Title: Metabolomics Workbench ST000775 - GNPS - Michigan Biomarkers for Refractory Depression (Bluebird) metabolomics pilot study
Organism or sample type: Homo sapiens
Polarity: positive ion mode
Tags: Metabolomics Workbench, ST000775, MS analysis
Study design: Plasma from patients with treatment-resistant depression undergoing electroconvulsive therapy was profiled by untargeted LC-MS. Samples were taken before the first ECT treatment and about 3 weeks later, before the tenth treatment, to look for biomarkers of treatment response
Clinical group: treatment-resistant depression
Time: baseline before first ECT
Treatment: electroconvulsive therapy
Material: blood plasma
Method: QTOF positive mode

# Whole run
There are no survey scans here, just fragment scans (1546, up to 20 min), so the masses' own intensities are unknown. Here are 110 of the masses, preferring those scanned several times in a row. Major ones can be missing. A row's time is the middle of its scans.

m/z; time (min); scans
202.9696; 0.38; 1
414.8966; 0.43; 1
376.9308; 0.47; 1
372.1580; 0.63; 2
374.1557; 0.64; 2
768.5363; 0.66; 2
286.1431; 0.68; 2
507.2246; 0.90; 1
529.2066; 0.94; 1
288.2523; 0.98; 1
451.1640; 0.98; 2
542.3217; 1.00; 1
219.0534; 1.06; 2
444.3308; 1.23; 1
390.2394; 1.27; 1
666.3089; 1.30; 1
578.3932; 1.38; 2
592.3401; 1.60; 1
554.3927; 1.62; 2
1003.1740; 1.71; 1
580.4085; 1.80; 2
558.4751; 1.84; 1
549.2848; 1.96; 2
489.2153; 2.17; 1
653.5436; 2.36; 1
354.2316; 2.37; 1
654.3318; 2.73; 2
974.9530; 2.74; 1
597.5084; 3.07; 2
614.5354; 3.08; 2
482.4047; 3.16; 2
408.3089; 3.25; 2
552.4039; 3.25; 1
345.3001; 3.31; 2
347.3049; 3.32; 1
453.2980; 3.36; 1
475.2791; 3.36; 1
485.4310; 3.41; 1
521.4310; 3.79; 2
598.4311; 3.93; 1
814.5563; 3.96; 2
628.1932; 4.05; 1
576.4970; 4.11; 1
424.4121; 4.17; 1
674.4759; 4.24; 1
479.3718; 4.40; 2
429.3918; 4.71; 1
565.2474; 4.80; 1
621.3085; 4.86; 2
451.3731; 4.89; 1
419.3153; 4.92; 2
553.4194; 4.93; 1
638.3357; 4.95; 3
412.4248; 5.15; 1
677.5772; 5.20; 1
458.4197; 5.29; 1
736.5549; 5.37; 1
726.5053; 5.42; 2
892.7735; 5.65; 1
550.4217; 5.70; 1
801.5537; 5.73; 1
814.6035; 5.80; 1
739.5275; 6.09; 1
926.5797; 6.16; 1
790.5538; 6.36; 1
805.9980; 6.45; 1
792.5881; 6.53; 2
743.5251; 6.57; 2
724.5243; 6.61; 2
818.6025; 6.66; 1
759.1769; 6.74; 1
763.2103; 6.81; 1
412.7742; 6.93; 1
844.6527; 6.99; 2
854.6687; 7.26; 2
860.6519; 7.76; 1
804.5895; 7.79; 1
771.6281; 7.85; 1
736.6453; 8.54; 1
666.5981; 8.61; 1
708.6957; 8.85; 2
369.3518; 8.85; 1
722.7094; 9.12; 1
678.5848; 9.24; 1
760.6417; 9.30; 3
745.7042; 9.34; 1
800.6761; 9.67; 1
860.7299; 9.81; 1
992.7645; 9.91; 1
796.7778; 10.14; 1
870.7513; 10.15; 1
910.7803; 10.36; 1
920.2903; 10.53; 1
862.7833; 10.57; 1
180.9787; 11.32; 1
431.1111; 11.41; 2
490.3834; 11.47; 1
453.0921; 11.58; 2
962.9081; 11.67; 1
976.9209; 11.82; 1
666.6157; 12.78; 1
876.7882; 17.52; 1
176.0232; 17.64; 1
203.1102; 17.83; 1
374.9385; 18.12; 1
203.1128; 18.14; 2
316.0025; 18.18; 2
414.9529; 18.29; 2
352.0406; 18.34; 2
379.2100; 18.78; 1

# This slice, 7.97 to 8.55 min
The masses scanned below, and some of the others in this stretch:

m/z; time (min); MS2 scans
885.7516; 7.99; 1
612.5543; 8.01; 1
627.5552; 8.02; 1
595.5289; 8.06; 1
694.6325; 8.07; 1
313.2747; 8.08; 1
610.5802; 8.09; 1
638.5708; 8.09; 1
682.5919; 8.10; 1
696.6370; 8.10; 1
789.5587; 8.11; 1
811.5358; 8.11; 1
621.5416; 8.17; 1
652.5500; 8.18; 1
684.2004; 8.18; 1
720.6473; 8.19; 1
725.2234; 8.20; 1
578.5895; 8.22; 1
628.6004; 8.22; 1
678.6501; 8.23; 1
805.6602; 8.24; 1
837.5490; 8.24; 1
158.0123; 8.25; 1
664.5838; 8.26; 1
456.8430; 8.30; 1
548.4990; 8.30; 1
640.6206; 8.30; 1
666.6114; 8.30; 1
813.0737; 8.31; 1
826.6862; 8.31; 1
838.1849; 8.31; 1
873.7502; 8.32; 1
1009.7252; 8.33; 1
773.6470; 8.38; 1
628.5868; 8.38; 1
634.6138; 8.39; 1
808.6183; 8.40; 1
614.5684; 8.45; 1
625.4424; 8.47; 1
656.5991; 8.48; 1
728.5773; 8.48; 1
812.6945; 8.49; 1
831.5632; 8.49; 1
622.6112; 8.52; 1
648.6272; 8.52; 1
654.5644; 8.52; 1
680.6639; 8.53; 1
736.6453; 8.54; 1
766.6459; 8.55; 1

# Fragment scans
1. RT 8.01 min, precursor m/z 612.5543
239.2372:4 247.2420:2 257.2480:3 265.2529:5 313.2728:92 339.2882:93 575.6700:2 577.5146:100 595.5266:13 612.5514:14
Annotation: [M+NH4]+ of DG 16:0_18:1, C37H70O5 (rule-based lipid annotation).
Assigned peaks:
  265.2529 C18H33O+
  313.2728 C19H37O3+
  339.2882 C21H39O3+
  595.5266 C37H71O5+ (loss of NH3)
  612.5514 precursor

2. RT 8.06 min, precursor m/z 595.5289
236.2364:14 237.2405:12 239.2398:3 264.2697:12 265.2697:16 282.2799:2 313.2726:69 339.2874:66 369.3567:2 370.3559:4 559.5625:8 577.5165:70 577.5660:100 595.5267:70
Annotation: Elutes with scan 1, and together they fit one molecule, C37H70O5, as [M+NH4]+ there and [M+H]+ here. The ion is then C37H71O5+.
Assigned peaks:
  313.2726 C19H37O3+
  339.2874 C21H39O3+
  577.5165 C37H69O4+ (loss of H2O)
  595.5267 precursor

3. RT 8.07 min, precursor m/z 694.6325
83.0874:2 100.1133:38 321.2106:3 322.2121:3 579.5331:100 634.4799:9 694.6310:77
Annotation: Best ion formula, uncertain: C43H84NO5+. (p = 0.70).
Assigned peaks:
  100.1133 C6H14N+
  579.5331 C37H71O4+ (loss of C6H13NO)
  694.6310 precursor

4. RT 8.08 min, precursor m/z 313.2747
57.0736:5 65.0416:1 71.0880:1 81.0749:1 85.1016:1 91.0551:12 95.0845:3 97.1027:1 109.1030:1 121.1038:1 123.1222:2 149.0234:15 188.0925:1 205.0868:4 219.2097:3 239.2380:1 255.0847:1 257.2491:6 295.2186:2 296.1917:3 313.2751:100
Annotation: Fragments with one fitting formula: 91.0551 C7H7+, 85.1016 C6H13+. No confident formula. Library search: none.

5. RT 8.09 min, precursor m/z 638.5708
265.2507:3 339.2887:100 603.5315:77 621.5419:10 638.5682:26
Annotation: diacylglycerol; DG 18:1_18:1; C39H72O5; [M+NH4]+.
Assigned peaks:
  339.2887 C21H39O3+
  603.5315 C39H71O4+ (loss of H2O + NH3)
  621.5419 C39H73O5+ (loss of NH3)
  638.5682 precursor

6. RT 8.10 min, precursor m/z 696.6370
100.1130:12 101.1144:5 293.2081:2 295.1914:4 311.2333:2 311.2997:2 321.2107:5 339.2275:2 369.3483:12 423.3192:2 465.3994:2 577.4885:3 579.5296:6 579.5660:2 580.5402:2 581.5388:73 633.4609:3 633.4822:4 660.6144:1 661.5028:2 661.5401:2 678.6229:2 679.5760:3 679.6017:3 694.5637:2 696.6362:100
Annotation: Fragments with one fitting formula: 100.1130 C6H14N+. Candidate ion formulas, none certain: C45H82N3O2+ 0.44. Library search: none.

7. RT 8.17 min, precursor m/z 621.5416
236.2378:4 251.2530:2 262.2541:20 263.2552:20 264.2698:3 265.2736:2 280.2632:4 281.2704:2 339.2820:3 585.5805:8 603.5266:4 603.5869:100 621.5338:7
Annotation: Elutes with scan 5, and the two masses fit one molecule, C39H72O5, as [M+NH4]+ there and [M+H]+ here. The ion is then C39H73O5+.

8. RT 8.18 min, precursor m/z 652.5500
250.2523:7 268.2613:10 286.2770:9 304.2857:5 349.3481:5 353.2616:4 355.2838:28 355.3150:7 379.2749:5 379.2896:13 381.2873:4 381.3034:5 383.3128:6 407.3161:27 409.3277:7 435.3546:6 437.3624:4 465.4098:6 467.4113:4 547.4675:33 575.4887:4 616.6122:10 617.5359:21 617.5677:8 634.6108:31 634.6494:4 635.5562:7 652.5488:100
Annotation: Ion formula C39H74NO6+; adduct and structure open. A better scan would help confirm this.

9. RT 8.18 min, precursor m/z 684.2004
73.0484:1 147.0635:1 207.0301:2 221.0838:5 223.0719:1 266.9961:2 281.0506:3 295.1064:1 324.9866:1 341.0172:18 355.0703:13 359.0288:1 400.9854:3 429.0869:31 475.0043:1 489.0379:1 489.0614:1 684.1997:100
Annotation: Likely siloxane background ion. (p = 0.95)

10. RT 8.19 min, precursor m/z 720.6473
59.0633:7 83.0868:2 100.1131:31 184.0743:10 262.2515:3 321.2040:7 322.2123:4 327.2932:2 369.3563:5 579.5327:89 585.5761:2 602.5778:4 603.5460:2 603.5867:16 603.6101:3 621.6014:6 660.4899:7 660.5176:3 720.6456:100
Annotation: Best ion formula, uncertain: C45H86NO5+. A better scan would help confirm this. (p = 0.77).
Structure candidates for C45H85NO5 [M+H]+, most likely first:
  CCCCCCCCC=CCCCCCCCC(=O)OCC(COCCN(CC)CC)OC(=O)CCCCCCCC=CCCCCCCCC (0.18)
  something else (0.82)
Assigned peaks:
  100.1131 C6H14N+
  579.5327 C37H71O4+ (loss of C8H15NO)
  603.5867 C44H75+
  621.6014 C44H77O+
  720.6456 precursor

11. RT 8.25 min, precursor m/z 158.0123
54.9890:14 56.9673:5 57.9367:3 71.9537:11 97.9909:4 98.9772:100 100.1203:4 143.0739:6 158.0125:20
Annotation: Likely inorganic or metal-containing ion. (p = 0.80)

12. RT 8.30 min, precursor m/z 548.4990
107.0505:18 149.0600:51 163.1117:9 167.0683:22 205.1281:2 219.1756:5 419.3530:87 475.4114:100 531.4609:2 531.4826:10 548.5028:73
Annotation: Ion formula C35H66NO3+; adduct and structure open. (p = 1.00). Likely class: Fatty Acyls.
Assigned peaks:
  107.0505 C7H7O+
  149.0600 C9H9O2+
  163.1117 C11H15O+
  219.1756 C15H23O+
  419.3530 C27H47O3+ (loss of C8H19N)
  548.5028 precursor

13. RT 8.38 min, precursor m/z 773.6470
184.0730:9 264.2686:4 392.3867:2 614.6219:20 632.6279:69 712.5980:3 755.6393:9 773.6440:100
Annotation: Precursor loses H2O to 755.6393, C2H8NO4P to 632.6279. No confident formula. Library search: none.

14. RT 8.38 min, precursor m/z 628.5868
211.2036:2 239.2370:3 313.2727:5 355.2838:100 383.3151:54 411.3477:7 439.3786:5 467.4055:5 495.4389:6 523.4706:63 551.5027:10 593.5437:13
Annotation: Ion formula C38H78NO5+; adduct and structure open. Much of the strong signal is not assigned to this ion.

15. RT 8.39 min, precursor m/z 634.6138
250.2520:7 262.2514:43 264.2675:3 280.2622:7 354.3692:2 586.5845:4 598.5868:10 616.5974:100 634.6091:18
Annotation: Best ion formula, uncertain: C41H80NO3+. A better scan would help confirm this.

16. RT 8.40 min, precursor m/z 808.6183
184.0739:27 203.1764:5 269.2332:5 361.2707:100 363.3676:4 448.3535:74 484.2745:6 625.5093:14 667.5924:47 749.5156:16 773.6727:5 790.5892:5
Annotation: Ion formula C47H87NO7P+; adduct and structure open. (p = 0.97). Likely class: Glycerophospholipids.
Assigned peaks:
  184.0739 C5H15NO4P+
  448.3535 C24H51NO4P+

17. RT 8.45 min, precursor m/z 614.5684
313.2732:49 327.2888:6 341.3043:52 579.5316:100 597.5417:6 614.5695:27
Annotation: Fragments are those of a diacylglycerol. Mass fits DG 16:0_18:0, C37H72O5, as [M+NH4]+.
Assigned peaks:
  313.2732 C19H37O3+
  327.2888 C20H39O3+
  341.3043 C21H41O3+
  579.5316 C37H71O4+ (loss of H2O + NH3)
  597.5417 C37H73O5+ (loss of NH3)
  614.5695 precursor

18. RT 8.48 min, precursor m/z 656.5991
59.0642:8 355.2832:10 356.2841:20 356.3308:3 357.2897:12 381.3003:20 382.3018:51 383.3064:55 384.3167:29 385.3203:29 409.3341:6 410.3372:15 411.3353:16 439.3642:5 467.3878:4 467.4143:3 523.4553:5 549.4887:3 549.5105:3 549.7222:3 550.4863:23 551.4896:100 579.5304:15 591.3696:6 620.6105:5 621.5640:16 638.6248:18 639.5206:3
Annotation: Best ion formula, uncertain: C41H79NNaO3+. This ion alone may not settle the call.

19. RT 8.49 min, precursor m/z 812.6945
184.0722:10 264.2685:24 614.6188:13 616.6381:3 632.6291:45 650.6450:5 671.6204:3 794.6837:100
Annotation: Likely formula C48H93NO8 ([M+H]+, ion C48H94NO8+). (p = 1.00).
Assigned peaks:
  264.2685 C18H34N+
  632.6291 C46H80+•
  650.6450 C42H84NO3+ (loss of C6H10O5)
  794.6837 C48H92NO7+ (loss of H2O)

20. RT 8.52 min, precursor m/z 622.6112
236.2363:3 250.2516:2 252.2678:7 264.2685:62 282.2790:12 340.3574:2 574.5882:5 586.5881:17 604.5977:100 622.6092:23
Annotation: Fragments are those of a ceramide. Mass fits Cer 18:1;O2/22:0, C40H79NO3, as [M+H]+.
Assigned peaks:
  252.2678 C17H34N+
  264.2685 C18H34N+
  282.2790 C18H36NO+
  622.6092 precursor

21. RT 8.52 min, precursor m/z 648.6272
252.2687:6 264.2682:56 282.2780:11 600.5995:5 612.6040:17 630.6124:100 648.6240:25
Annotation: Level 3: Cer 18:1;O2/24:1 | C42H81NO3 | [M+H]+.
Assigned peaks:
  252.2687 C17H34N+
  264.2682 C18H34N+
  282.2780 C18H36NO+
  648.6240 precursor

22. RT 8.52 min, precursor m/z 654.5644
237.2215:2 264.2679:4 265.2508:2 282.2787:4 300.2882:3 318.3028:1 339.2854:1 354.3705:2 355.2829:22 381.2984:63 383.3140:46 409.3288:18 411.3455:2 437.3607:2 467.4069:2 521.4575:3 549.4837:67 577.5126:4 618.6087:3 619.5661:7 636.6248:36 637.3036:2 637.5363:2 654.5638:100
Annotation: [M+NH4]+ of TG 36:1, C39H72O6 (rule-based lipid annotation).
Assigned peaks:
  264.2679 C18H34N+
  282.2787 C18H36NO+
  300.2882 C18H38NO2+
  355.2829 C21H39O4+
  381.2984 C23H41O4+
  383.3140 C23H43O4+
  521.4575 C33H61O4+ (loss of C6H15NO2)
  654.5638 precursor

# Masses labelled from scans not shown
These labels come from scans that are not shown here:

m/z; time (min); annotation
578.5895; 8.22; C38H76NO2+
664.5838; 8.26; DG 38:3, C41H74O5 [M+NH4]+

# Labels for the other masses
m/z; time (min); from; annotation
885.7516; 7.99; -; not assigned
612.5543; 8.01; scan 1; DG 16:0_18:1, C37H70O5 [M+NH4]+
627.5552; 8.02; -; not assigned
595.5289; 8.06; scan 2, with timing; probably [M+H]+ of the molecule that gives 612.5543 (DG 16:0_18:1)
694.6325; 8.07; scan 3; tentatively C43H84NO5+
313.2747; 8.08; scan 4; not assigned
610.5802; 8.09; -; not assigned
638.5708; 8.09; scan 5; DG 18:1_18:1, C39H72O5 [M+NH4]+
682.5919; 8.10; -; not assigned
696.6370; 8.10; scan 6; not assigned
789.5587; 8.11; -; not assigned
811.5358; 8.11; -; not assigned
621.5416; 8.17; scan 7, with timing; probably [M+H]+ of the molecule that gives 638.5708 (DG 18:1_18:1)
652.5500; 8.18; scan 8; probably C39H74NO6+
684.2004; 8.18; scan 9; probably a siloxane background ion
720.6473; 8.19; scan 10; tentatively C45H86NO5+
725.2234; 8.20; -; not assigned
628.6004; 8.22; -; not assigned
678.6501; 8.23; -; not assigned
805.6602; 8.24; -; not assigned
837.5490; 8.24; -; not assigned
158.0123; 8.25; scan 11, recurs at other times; probably an inorganic or metal-containing ion (perhaps background, or a peak's tail)
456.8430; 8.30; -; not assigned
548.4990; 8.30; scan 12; C35H66NO3+
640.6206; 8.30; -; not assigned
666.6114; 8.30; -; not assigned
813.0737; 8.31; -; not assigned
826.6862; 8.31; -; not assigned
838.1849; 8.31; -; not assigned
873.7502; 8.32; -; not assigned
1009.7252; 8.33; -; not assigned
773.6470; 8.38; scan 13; not assigned
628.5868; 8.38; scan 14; probably C38H78NO5+ (the spectrum may be mixed)
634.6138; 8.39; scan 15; tentatively C41H80NO3+
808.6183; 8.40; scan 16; C47H87NO7P+
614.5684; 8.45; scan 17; DG 16:0_18:0, C37H72O5 [M+NH4]+
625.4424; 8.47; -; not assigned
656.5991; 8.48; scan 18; tentatively C41H79NNaO3+
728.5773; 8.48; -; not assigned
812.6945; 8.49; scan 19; probably C48H93NO8 [M+H]+
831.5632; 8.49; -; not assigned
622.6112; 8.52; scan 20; Cer 18:1;O2/22:0, C40H79NO3 [M+H]+
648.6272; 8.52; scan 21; Cer 18:1;O2/24:1, C42H81NO3 [M+H]+
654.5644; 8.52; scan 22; TG 36:1, C39H72O6 [M+NH4]+
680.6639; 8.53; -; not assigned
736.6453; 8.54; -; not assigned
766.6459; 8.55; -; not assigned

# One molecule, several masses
- At 8.01 min, 2 masses probably come from one molecule, DG 16:0_18:1 (C37H70O5): 612.5543 [M+NH4]+ and 595.5289 [M+H]+.
- At 8.09 min, 2 masses probably come from one molecule, DG 18:1_18:1 (C39H72O5): 638.5708 [M+NH4]+ and 621.5416 [M+H]+.